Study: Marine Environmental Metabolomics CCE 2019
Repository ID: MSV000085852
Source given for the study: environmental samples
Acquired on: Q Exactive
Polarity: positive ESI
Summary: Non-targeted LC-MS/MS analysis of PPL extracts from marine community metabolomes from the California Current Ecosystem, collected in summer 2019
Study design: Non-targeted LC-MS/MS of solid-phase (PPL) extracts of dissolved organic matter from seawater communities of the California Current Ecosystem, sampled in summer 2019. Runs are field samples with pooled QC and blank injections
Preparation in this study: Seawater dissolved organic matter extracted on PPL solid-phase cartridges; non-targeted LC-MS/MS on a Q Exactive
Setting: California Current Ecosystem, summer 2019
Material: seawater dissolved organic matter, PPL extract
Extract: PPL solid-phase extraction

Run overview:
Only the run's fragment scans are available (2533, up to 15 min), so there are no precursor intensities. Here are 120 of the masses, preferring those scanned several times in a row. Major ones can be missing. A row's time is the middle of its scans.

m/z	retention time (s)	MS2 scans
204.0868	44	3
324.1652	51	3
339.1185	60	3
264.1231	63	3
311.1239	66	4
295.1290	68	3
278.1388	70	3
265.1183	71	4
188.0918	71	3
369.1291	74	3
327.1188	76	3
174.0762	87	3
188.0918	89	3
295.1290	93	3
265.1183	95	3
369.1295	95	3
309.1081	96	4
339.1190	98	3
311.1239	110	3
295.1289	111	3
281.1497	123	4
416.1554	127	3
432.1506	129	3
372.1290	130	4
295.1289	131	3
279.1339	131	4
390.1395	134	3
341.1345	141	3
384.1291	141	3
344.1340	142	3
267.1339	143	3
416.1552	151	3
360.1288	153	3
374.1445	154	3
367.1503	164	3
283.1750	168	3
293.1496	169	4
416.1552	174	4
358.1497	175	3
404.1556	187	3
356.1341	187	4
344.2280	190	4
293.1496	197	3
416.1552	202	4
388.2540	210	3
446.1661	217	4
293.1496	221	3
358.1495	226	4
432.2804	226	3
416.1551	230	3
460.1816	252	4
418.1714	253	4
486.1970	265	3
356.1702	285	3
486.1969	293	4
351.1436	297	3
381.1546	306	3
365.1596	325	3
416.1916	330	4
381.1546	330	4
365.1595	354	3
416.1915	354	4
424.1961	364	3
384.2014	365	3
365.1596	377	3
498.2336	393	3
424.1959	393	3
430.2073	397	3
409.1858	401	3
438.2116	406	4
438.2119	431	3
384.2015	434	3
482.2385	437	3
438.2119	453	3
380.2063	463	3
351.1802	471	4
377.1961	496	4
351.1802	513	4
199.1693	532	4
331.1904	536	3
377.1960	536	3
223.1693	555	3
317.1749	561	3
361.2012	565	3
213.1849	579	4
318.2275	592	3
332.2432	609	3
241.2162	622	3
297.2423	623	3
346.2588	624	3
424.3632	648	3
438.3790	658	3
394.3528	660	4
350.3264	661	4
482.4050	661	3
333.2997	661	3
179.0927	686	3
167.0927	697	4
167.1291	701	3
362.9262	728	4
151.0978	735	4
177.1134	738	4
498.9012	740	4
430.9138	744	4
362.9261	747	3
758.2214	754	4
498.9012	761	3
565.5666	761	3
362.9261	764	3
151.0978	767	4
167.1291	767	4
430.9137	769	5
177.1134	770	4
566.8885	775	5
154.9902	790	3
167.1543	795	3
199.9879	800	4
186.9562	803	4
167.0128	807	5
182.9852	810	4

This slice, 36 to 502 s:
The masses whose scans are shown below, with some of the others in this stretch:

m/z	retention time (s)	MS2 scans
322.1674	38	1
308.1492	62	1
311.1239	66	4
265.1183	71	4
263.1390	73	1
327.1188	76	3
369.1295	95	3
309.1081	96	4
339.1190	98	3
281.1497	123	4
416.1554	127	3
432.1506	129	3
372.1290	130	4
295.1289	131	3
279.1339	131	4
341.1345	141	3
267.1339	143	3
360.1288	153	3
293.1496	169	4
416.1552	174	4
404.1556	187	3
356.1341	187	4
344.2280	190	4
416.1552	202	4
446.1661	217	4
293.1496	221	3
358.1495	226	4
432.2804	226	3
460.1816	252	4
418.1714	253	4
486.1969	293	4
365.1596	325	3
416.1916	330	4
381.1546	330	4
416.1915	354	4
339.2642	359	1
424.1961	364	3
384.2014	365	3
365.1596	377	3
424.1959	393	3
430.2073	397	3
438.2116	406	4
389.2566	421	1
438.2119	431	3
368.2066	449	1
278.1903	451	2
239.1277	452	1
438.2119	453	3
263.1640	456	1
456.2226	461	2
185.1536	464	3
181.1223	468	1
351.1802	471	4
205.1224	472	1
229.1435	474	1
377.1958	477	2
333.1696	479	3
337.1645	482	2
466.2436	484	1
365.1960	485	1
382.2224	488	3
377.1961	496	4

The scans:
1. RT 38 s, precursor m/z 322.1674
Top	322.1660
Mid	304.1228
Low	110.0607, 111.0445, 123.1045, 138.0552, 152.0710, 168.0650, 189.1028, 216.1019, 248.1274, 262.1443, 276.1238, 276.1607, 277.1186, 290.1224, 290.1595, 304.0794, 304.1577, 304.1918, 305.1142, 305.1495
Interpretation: Neutral losses: H2O to 304.1577. Small ions: 111.0445 C6H7O2+, 110.0607 C6H8NO+. No formula scored well. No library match.

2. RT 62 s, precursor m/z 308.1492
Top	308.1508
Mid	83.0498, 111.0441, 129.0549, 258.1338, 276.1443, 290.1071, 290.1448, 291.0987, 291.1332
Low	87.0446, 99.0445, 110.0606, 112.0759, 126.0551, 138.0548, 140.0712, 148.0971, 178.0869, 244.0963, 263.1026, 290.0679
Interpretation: Best ion formula, uncertain: C16H22NO5+.
Peaks:
  83.0498: C5H7O+
  87.0446: C4H7O2+
  99.0445: C5H7O2+
  110.0606: C6H8NO+
  111.0441: C6H7O2+
  112.0759: C6H10NO+
  126.0551: C6H8NO2+
  129.0549: C6H9O3+
  138.0548: C7H8NO2+
  140.0712: C7H10NO2+
  148.0971: C6H14NO3+
  178.0869: C10H12NO2+
  258.1338: C12H20NO5+ (C4H2 lost)
  308.1508: C16H22NO5+ (precursor)

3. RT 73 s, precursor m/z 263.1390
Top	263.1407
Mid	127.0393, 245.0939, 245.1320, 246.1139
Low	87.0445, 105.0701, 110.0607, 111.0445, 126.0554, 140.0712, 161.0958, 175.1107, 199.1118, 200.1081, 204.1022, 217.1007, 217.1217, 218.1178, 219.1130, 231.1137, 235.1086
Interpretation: Best ion formula, uncertain: C14H19N2O3+. The call may need more than this one scan.
Peaks:
  87.0445: C4H7O2+
  105.0701: C8H9+
  110.0607: C6H8NO+
  111.0445: C6H7O2+
  126.0554: C6H8NO2+
  127.0393: C6H7O3+
  140.0712: C7H10NO2+
  161.0958: C11H13O+
  200.1081: C13H14NO+ (CH5NO2 lost)
  204.1022: C12H14NO2+ (C2H5NO lost)
  218.1178: C13H16NO2+ (CH3NO lost)
  219.1130: C12H15N2O2+ (C2H4O lost)
  231.1137: C13H15N2O2+ (CH4O lost)
  235.1086: C12H15N2O3+ (C2H4 lost)
  246.1139: C14H16NO3+ (NH3 lost)
  263.1407: C14H19N2O3+ (precursor)

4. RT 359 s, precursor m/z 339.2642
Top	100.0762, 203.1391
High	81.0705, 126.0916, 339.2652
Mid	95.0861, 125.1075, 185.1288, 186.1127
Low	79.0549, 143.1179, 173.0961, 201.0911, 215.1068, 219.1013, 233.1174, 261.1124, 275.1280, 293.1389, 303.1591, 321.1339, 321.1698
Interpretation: Best ion formula, uncertain: C19H35N2O3+.
Peaks:
  81.0705: C6H9+
  95.0861: C7H11+
  100.0762: C5H10NO+
  125.1075: C7H13N2+
  126.0916: C7H12NO+
  185.1288: C9H17N2O2+
  186.1127: C9H16NO3+
  203.1391: C9H19N2O3+
  339.2652: C19H35N2O3+ (precursor)

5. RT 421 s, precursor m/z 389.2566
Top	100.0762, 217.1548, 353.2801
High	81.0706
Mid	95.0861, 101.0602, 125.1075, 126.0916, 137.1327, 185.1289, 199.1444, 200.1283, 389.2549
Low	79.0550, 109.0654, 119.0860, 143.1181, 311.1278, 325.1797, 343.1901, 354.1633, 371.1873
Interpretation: Neutral losses: HCl to 353.2801. Small ions: 137.1327 C10H17+, 126.0916 C7H12NO+, 125.1075 C7H13N2+, 101.0602 C5H9O2+, 100.0762 C5H10NO+, 95.0861 C7H11+, 81.0706 C6H9+. No formula scored well. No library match.

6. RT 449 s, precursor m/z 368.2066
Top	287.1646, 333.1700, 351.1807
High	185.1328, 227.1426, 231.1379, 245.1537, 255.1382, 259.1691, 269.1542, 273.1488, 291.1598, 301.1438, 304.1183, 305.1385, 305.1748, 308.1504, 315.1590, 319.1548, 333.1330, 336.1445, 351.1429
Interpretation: The ion is C19H30NO6+.
Peaks:
  185.1328: C14H17+
  245.1537: C16H21O2+
  255.1382: C17H19O2+
  269.1542: C18H21O2+
  273.1488: C17H21O3+
  287.1646: C18H23O3+
  291.1598: C17H23O4+ (C2H7NO2 lost)
  301.1438: C18H21O4+
  308.1504: C16H22NO5+ (C3H8O lost)
  319.1548: C18H23O5+
  333.1700: C19H25O5+ (H2O + NH3 lost)
  351.1807: C19H27O6+ (NH3 lost)

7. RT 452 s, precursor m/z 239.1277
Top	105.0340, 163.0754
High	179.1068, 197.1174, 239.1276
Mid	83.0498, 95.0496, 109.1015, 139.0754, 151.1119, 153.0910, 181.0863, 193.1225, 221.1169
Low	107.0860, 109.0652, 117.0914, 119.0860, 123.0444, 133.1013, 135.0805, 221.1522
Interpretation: Likely formula C13H18O4 ([M+H]+, ion C13H19O4+). Likely class: Benzene and substituted derivatives.
Peaks:
  83.0498: C5H7O+
  95.0496: C6H7O+
  105.0340: C7H5O+
  109.1015: C8H13+
  139.0754: C8H11O2+
  151.1119: C10H15O+ (C3H4O3 lost)
  153.0910: C9H13O2+ (C4H6O2 lost)
  163.0754: C10H11O2+ (C3H8O2 lost)
  179.1068: C11H15O2+ (C2H4O2 lost)
  181.0863: C10H13O3+ (C3H6O lost)
  193.1225: C12H17O2+ (CH2O2 lost)
  197.1174: C11H17O3+ (C2H2O lost)
  239.1276: C13H19O4+ (precursor)

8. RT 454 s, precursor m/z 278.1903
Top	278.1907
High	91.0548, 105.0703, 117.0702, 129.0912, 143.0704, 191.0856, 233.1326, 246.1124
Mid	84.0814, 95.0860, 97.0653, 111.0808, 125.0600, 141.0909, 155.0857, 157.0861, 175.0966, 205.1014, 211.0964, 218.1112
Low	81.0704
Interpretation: The ion is C20H24N+.
Peaks:
  81.0704: C6H9+
  84.0814: C5H10N+
  91.0548: C7H7+
  95.0860: C7H11+
  105.0703: C8H9+
  117.0702: C9H9+
  155.0857: C12H11+
  191.0856: C15H11+ (C5H13N lost)
  205.1014: C16H13+ (C4H11N lost)
  233.1326: C18H17+ (C2H7N lost)
  278.1907: C20H24N+ (precursor)

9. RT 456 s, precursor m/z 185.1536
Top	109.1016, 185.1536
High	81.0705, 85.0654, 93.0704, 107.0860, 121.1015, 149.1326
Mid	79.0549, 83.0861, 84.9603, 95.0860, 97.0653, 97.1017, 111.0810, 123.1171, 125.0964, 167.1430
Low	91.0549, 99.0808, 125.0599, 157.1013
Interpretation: Likely formula C11H20O2 ([M+H]+, ion C11H21O2+).
Peaks:
  79.0549: C6H7+
  81.0705: C6H9+
  83.0861: C6H11+
  85.0654: C5H9O+
  93.0704: C7H9+
  95.0860: C7H11+ (C4H10O2 lost)
  97.0653: C6H9O+ (C5H12O lost)
  97.1017: C7H13+ (C4H8O2 lost)
  107.0860: C8H11+
  109.1016: C8H13+ (C3H8O2 lost)
  111.0810: C7H11O+ (C4H10O lost)
  121.1015: C9H13+
  123.1171: C9H15+ (C2H6O2 lost)
  125.0964: C8H13O+ (C3H8O lost)
  149.1326: C11H17+ (2 H2O lost)
  167.1430: C11H19O+ (H2O lost)
  185.1536: C11H21O2+ (precursor)

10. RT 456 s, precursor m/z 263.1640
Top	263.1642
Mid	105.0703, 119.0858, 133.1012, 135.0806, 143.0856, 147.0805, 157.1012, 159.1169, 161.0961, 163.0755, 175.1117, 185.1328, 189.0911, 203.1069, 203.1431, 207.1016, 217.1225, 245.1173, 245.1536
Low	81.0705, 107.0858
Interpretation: The ion is C16H23O3+.
Peaks:
  81.0705: C6H9+
  105.0703: C8H9+
  107.0858: C8H11+
  119.0858: C9H11+
  133.1012: C10H13+
  135.0806: C9H11O+
  143.0856: C11H11+
  147.0805: C10H11O+
  157.1012: C12H13+
  159.1169: C12H15+
  161.0961: C11H13O+
  163.0755: C10H11O2+
  175.1117: C12H15O+ (C4H8O2 lost)
  185.1328: C14H17+ (C2H6O3 lost)
  189.0911: C12H13O2+ (C4H10O lost)
  203.1069: C13H15O2+ (C3H8O lost)
  203.1431: C14H19O+ (C2H4O2 lost)
  207.1016: C12H15O3+ (C4H8 lost)
  217.1225: C14H17O2+ (C2H6O lost)
  245.1536: C16H21O2+ (H2O lost)
  263.1642: C16H23O3+ (precursor)

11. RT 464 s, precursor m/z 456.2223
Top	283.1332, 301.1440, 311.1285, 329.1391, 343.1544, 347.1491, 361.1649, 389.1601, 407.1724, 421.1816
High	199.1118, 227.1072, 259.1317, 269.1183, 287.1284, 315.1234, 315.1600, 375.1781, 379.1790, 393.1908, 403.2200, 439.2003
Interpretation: Likely formula C22H30O9 ([M+NH4]+, ion C22H34NO9+).
Peaks:
  199.1118: C14H15O+
  227.1072: C15H15O2+
  311.1285: C19H19O4+
  315.1600: C19H23O4+
  329.1391: C19H21O5+
  343.1544: C20H23O5+
  361.1649: C20H25O6+
  389.1601: C21H25O7+
  407.1724: C21H27O8+

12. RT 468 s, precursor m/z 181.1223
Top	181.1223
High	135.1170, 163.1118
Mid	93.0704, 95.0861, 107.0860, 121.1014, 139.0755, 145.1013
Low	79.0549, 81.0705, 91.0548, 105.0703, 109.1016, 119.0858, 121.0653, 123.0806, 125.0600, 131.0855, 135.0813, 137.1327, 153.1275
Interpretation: Neutral formula C11H16O2 ([M+H]+); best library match Dihydroactinidiolide, SMILES CC1(C)CCCC2(C)OC(=O)C=C12. Compound class: Organoheterocyclic compounds > Benzofurans.
Peaks:
  79.0549: C6H7+
  81.0705: C6H9+
  91.0548: C7H7+ (C4H10O2 lost)
  93.0704: C7H9+ (C4H8O2 lost)
  95.0861: C7H11+ (C4H6O2 lost)
  105.0703: C8H9+ (C3H8O2 lost)
  107.0860: C8H11+ (C3H6O2 lost)
  109.1016: C8H13+ (C3H4O2 lost)
  119.0858: C9H11+ (C2H6O2 lost)
  121.0653: C8H9O+ (C3H8O lost)
  121.1014: C9H13+ (C2H4O2 lost)
  123.0806: C8H11O+ (C3H6O lost)
  125.0600: C7H9O2+ (C4H8 lost)
  135.1170: C10H15+ (CH2O2 lost)
  137.1327: C10H17+ (CO2 lost)
  139.0755: C8H11O2+ (C3H6 lost)
  145.1013: C11H13+ (2 H2O lost)
  153.1275: C10H17O+ (CO lost)
  163.1118: C11H15O+ (H2O lost)
  181.1223: C11H17O2+ (precursor)

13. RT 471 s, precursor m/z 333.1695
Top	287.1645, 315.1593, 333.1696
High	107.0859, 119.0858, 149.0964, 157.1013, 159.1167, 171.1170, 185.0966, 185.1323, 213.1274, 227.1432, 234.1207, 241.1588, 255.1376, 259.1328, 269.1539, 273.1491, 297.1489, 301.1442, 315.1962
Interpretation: The ion is C19H25O5+.
Peaks:
  107.0859: C8H11+
  119.0858: C9H11+
  149.0964: C10H13O+
  157.1013: C12H13+
  159.1167: C12H15+
  171.1170: C13H15+
  185.0966: C13H13O+
  185.1323: C14H17+
  213.1274: C15H17O+
  227.1432: C16H19O+
  241.1588: C17H21O+ (C2H4O4 lost)
  269.1539: C18H21O2+ (CH2O2 + H2O lost)
  273.1491: C17H21O3+ (C2H4O2 lost)
  287.1645: C18H23O3+ (CH2O2 lost)
  297.1489: C19H21O3+ (2 H2O lost)
  301.1442: C18H21O4+ (CH4O lost)
  333.1696: C19H25O5+ (precursor)

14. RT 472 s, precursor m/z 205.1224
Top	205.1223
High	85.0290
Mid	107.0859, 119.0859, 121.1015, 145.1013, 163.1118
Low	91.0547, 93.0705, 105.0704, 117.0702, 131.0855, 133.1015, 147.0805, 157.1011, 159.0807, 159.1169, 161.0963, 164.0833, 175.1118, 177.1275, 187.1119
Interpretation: The ion is C13H17O2+.
Peaks:
  85.0290: C4H5O2+
  91.0547: C7H7+
  93.0705: C7H9+
  105.0704: C8H9+
  107.0859: C8H11+ (C5H6O2 lost)
  117.0702: C9H9+ (C4H8O2 lost)
  119.0859: C9H11+ (C4H6O2 lost)
  121.1015: C9H13+ (C4H4O2 lost)
  131.0855: C10H11+ (C3H6O2 lost)
  133.1015: C10H13+ (C3H4O2 lost)
  145.1013: C11H13+ (C2H4O2 lost)
  147.0805: C10H11O+ (C3H6O lost)
  157.1011: C12H13+ (CH4O2 lost)
  159.0807: C11H11O+ (C2H6O lost)
  159.1169: C12H15+ (CH2O2 lost)
  161.0963: C11H13O+ (C2H4O lost)
  163.1118: C11H15O+ (C2H2O lost)
  175.1118: C12H15O+ (CH2O lost)
  177.1275: C12H17O+ (CO lost)
  187.1119: C13H15O+ (H2O lost)
  205.1223: C13H17O2+ (precursor)

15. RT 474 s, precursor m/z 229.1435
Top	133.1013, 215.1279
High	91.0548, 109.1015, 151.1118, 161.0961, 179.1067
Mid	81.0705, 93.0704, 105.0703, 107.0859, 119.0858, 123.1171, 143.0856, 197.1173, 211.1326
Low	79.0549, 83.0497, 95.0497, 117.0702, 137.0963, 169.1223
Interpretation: Likely formula C12H20O4 ([M+H]+, ion C12H21O4+).
Peaks:
  81.0705: C6H9+
  91.0548: C7H7+
  93.0704: C7H9+
  105.0703: C8H9+
  107.0859: C8H11+
  109.1015: C8H13+
  119.0858: C9H11+
  123.1171: C9H15+
  133.1013: C10H13+
  143.0856: C11H11+
  151.1118: C10H15O+ (C2H6O3 lost)
  161.0961: C11H13O+
  179.1067: C11H15O2+
  197.1173: C11H17O3+ (CH4O lost)
  215.1279: C11H19O4+ (CH2 lost)

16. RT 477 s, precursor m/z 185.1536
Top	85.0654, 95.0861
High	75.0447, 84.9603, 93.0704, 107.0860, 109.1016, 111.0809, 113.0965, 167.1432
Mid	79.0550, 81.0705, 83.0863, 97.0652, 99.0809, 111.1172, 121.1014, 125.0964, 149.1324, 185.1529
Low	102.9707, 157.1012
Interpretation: Likely formula C11H20O2 ([M+H]+, ion C11H21O2+).
Peaks:
  75.0447: C3H7O2+
  79.0550: C6H7+
  81.0705: C6H9+
  83.0863: C6H11+
  85.0654: C5H9O+
  93.0704: C7H9+
  95.0861: C7H11+ (C4H10O2 lost)
  97.0652: C6H9O+ (C5H12O lost)
  99.0809: C6H11O+ (C5H10O lost)
  107.0860: C8H11+
  109.1016: C8H13+ (C3H8O2 lost)
  111.0809: C7H11O+ (C4H10O lost)
  111.1172: C8H15+ (C3H6O2 lost)
  113.0965: C7H13O+ (C4H8O lost)
  121.1014: C9H13+
  125.0964: C8H13O+ (C3H8O lost)
  149.1324: C11H17+ (2 H2O lost)
  167.1432: C11H19O+ (H2O lost)
  185.1529: C11H21O2+ (precursor)

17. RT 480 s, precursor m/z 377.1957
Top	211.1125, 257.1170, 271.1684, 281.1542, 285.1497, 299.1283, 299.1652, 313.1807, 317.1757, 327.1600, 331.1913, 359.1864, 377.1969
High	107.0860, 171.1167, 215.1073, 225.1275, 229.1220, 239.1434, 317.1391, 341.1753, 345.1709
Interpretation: The ion is C21H29O6+.
Peaks:
  107.0860: C8H11+
  171.1167: C13H15+
  211.1125: C15H15O+
  215.1073: C14H15O2+
  225.1275: C16H17O+
  239.1434: C17H19O+
  281.1542: C19H21O2+
  285.1497: C18H21O3+ (C3H8O3 lost)
  299.1283: C18H19O4+
  299.1652: C19H23O3+ (C2H6O3 lost)
  313.1807: C20H25O3+ (CH2O2 + H2O lost)
  317.1391: C18H21O5+ (C3H8O lost)
  317.1757: C19H25O4+ (C2H4O2 lost)
  327.1600: C20H23O4+
  331.1913: C20H27O4+ (CH2O2 lost)
  341.1753: C21H25O4+ (2 H2O lost)
  345.1709: C20H25O5+ (CH4O lost)
  359.1864: C21H27O5+ (H2O lost)
  377.1969: C21H29O6+ (precursor)

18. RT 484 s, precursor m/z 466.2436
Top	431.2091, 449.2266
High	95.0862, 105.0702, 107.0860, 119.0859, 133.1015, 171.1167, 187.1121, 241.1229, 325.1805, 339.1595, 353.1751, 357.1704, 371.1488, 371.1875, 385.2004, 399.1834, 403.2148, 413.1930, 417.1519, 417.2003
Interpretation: Likely formula C24H32O8 ([M+NH4]+, ion C24H36NO8+).
Peaks:
  95.0862: C7H11+
  105.0702: C8H9+
  107.0860: C8H11+
  119.0859: C9H11+
  133.1015: C10H13+
  171.1167: C13H15+
  187.1121: C13H15O+
  241.1229: C16H17O2+
  325.1805: C21H25O3+
  339.1595: C21H23O4+
  353.1751: C22H25O4+
  357.1704: C21H25O5+
  371.1875: C22H27O5+
  431.2091: C24H31O7+ (H2O + NH3 lost)
Candidates for C24H32O8 [M+NH4]+, with the chance of each:
  6-Hydroxychrolactomycin, C=C1C(=O)C2(OC)C(=O)OC34CC(C)C(C(=O)O)=CC3CCCC(C)C(O)C(C)C1OC24, p=10%
  other, p=90%

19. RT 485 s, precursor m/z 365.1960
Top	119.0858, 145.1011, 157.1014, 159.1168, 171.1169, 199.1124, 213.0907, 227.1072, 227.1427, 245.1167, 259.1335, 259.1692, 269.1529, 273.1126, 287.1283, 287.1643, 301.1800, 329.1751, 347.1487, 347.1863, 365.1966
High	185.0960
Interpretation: Likely formula C20H28O6 ([M+H]+, ion C20H29O6+).
Peaks:
  119.0858: C9H11+
  145.1011: C11H13+
  157.1014: C12H13+
  159.1168: C12H15+
  171.1169: C13H15+
  185.0960: C13H13O+
  199.1124: C14H15O+
  259.1335: C16H19O3+
  287.1283: C17H19O4+
  287.1643: C18H23O3+ (C2H6O3 lost)
  301.1800: C19H25O3+ (CH2O2 + H2O lost)
  329.1751: C20H25O4+ (2 H2O lost)
  347.1863: C20H27O5+ (H2O lost)
  365.1966: C20H29O6+ (precursor)

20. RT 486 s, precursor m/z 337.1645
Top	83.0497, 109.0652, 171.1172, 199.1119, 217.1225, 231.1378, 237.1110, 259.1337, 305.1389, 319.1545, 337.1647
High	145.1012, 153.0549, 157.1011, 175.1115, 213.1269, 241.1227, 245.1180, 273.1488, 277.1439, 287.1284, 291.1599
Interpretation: The ion is C18H25O6+.
Peaks:
  83.0497: C5H7O+
  109.0652: C7H9O+
  145.1012: C11H13+
  153.0549: C8H9O3+
  157.1011: C12H13+
  171.1172: C13H15+
  175.1115: C12H15O+
  199.1119: C14H15O+
  217.1225: C14H17O2+
  241.1227: C16H17O2+
  245.1180: C15H17O3+ (C3H8O3 lost)
  259.1337: C16H19O3+ (C2H6O3 lost)
  273.1488: C17H21O3+ (CH2O2 + H2O lost)
  277.1439: C16H21O4+ (C2H4O2 lost)
  287.1284: C17H19O4+
  291.1599: C17H23O4+ (CH2O2 lost)
  305.1389: C17H21O5+ (CH4O lost)
  319.1545: C18H23O5+ (H2O lost)
  337.1647: C18H25O6+ (precursor)

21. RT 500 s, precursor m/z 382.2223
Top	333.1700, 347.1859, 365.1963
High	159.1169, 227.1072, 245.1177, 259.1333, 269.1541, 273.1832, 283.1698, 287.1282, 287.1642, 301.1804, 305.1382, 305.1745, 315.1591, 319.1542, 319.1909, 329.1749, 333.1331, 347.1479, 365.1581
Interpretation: This mass peaks at the same time as that of scan 19, and the two masses fit one molecule, C20H28O6, as [M+H]+ there and [M+NH4]+ here. The ion is then C20H32NO6+.
Peaks:
  159.1169: C12H15+
  269.1541: C18H21O2+
  283.1698: C19H23O2+
  287.1282: C17H19O4+
  301.1804: C19H25O3+
  319.1909: C19H27O4+ (CH5NO2 lost)
  333.1700: C19H25O5+
  347.1859: C20H27O5+ (H2O + NH3 lost)
  365.1963: C20H29O6+ (NH3 lost)

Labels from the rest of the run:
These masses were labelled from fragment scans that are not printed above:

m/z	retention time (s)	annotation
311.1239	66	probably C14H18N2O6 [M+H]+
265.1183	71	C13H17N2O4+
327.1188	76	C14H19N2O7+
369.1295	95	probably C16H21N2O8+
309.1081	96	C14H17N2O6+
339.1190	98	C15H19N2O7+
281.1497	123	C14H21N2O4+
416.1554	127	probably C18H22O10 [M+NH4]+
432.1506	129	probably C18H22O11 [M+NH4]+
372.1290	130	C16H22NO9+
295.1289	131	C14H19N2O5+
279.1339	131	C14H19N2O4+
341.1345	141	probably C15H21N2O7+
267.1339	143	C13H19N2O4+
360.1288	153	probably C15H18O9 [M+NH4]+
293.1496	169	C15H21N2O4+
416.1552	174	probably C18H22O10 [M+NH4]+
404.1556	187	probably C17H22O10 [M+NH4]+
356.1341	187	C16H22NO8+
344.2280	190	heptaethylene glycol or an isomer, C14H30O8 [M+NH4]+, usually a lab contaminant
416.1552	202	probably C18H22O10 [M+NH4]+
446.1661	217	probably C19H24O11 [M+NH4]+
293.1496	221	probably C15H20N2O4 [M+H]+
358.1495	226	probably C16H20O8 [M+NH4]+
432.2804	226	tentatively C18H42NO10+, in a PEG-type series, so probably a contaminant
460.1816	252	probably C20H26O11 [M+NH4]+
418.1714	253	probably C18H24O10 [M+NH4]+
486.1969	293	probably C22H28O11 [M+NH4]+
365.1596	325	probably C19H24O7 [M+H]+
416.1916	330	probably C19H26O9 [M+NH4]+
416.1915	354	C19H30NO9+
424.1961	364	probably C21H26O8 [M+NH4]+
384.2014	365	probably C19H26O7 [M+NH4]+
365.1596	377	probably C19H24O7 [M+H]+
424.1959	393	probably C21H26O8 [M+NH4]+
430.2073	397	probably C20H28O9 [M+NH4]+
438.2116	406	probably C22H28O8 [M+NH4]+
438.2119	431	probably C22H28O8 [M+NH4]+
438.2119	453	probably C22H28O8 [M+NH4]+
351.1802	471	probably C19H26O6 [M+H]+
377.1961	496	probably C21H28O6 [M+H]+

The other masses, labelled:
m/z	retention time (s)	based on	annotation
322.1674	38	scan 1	unknown
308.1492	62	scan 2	tentatively C16H22NO5+
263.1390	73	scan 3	tentatively C14H19N2O3+
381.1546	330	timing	probably [M+H-H2O]+ of the molecule that gives 416.1916 (C19H26O9)
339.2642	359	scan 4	tentatively C19H35N2O3+
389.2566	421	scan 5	unknown
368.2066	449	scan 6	C19H30NO6+
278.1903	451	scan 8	C20H24N+
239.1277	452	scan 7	probably C13H18O4 [M+H]+
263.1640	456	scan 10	C16H23O3+
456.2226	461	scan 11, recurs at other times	probably C22H30O9 [M+NH4]+ (perhaps background, or a peak's tail)
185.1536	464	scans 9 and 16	probably C11H20O2 [M+H]+
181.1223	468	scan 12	putatively Dihydroactinidiolide, C11H16O2 [M+H]+
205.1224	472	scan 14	C13H17O2+
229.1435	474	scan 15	probably C12H20O4 [M+H]+
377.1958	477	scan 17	C21H29O6+
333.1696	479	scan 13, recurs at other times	C19H25O5+ (perhaps background, or a peak's tail)
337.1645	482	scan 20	C18H25O6+
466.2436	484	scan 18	probably C24H32O8 [M+NH4]+
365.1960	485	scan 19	probably C20H28O6 [M+H]+
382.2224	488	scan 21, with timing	probably [M+NH4]+ of the molecule that gives 365.1960 (C20H28O6)

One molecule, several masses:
- At 330 s, 2 masses probably come from one molecule, C19H26O9: 416.1916 [M+NH4]+ and 381.1546 [M+H-H2O]+.
- At 485 s, 2 masses probably come from one molecule, C20H28O6: 365.1960 [M+H]+ and 382.2224 [M+NH4]+.